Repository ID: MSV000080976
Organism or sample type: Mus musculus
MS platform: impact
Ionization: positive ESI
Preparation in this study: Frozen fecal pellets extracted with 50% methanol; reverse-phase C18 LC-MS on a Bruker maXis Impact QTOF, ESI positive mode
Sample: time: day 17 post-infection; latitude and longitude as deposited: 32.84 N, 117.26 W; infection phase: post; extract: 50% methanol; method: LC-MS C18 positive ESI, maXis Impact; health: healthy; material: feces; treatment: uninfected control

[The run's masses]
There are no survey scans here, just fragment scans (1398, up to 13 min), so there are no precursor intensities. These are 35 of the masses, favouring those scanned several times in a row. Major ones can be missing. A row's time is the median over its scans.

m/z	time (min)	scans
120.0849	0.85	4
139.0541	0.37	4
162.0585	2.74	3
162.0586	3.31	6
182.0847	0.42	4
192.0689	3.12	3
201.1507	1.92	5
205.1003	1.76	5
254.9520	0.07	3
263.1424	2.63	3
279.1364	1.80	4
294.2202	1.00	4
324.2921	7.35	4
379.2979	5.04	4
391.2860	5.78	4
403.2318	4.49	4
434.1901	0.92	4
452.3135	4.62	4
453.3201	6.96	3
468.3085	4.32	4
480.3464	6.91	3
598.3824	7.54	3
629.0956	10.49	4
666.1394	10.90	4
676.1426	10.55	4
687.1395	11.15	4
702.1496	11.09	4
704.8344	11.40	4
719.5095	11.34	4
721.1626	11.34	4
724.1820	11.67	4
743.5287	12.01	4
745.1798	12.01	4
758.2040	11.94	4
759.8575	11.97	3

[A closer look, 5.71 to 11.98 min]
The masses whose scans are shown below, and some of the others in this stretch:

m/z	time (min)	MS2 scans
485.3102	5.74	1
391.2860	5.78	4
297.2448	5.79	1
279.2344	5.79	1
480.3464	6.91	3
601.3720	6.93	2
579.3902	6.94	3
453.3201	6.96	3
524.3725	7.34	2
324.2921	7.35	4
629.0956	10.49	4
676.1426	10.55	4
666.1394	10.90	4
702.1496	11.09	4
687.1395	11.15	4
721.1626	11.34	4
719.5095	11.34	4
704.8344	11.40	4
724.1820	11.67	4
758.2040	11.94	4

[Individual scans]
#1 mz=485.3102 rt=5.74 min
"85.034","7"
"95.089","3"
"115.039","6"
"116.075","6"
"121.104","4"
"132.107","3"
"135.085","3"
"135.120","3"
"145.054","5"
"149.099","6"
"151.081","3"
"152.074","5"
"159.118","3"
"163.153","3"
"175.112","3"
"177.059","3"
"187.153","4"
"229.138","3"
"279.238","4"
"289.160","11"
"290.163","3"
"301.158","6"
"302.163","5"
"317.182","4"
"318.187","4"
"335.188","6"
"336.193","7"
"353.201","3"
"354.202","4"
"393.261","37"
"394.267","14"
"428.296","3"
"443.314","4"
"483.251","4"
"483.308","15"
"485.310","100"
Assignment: Formula: undetermined. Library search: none.

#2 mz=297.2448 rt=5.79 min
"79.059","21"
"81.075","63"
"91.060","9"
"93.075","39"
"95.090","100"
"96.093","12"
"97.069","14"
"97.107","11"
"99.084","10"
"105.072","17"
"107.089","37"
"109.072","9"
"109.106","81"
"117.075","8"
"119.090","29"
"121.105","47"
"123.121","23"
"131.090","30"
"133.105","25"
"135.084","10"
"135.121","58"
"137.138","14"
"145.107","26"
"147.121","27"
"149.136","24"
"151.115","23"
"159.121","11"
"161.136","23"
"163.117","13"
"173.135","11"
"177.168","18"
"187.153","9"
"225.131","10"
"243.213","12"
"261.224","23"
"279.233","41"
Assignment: Losses from the precursor: 2 H2O to 261.224, 3 H2O to 243.213. Assigned ions: 279.233 C18H31O2+, 261.224 C18H29O+, 243.213 C18H27+. Tentative composition C18H33O3+. Some main peaks are unassigned, so the spectrum may be mixed.

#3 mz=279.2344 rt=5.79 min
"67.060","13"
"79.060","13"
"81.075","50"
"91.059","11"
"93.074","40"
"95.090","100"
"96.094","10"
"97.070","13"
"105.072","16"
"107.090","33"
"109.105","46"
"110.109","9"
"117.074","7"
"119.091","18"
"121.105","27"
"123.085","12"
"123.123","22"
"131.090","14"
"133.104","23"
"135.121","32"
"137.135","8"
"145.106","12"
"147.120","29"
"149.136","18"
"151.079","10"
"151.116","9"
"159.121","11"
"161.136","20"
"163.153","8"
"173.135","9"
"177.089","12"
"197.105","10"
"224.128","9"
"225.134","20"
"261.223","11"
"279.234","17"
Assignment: Losses from the precursor: H2O to 261.223. The ion is C18H31O2+. Some main peaks are unassigned, so the spectrum may be mixed.

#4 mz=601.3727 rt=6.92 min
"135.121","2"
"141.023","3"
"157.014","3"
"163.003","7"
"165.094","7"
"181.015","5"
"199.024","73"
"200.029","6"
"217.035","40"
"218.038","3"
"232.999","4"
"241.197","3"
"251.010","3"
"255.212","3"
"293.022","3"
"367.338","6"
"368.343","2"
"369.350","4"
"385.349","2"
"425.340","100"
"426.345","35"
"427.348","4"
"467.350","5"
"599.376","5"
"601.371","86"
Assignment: The ion is C33H54NaO8+. (p = 0.97) Class: Steroids and steroid derivatives. This ion alone may not settle the call.

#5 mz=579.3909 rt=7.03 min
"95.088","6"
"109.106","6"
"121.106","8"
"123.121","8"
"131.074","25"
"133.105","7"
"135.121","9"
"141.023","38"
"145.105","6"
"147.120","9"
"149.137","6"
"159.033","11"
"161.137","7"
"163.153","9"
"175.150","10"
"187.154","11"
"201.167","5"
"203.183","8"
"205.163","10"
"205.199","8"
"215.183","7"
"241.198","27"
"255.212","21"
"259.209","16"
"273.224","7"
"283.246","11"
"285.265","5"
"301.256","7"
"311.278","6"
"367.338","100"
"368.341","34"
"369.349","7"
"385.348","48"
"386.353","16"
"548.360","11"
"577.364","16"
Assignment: Assigned product ions: 385.348 C27H45O+, 367.338 C27H43+. The ion is C33H55O8+. (p = 0.99) Class: Steroids and steroid derivatives.

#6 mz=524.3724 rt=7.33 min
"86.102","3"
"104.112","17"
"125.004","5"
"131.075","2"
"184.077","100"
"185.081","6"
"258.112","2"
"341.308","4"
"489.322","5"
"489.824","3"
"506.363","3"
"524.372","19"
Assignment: The ion is C26H55NO7P+. (p = 1.00) Class: Glycerophospholipids.

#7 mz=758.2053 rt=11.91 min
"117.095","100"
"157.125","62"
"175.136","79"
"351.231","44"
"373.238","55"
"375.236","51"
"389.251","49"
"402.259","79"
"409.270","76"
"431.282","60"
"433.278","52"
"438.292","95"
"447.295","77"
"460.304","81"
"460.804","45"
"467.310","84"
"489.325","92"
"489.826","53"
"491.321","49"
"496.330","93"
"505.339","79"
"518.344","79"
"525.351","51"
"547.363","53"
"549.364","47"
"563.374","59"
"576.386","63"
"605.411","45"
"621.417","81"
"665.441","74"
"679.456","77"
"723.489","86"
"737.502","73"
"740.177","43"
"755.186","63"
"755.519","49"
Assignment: Fragments: 518.344 C30H41FN7+, 496.330 C29H40F2N5+. Level 4: C33H41BrF3N7O3 | [M+K]+.

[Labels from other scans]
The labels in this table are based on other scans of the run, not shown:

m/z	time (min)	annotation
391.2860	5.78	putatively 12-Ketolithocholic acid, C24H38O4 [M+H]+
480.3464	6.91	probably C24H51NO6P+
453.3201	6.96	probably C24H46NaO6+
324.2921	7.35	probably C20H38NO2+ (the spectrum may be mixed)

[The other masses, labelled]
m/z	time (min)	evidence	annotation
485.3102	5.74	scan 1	unlabelled
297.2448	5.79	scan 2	tentatively C18H33O3+ (the spectrum may be mixed)
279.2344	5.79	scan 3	probably C18H31O2+ (the spectrum may be mixed)
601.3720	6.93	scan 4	probably C33H54NaO8+
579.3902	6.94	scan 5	C33H55O8+
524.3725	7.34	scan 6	C26H55NO7P+
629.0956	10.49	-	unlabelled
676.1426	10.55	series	likely a PEG-type polymer or detergent, one of a series 44.026 Da apart in neutral mass
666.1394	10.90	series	likely a PEG-type polymer or detergent, one of a series 44.026 Da apart in neutral mass
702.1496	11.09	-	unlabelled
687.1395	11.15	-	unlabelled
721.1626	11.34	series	likely a PEG-type polymer or detergent, one of a series 44.026 Da apart in neutral mass
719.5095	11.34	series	likely a PEG-type polymer or detergent, one of a series 44.026 Da apart in neutral mass
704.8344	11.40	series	likely a PEG-type polymer or detergent, one of a series 44.026 Da apart in neutral mass
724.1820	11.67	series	likely a PEG-type polymer or detergent, one of a series 44.026 Da apart in neutral mass
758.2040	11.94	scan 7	probably C33H41BrF3N7O3 [M+K]+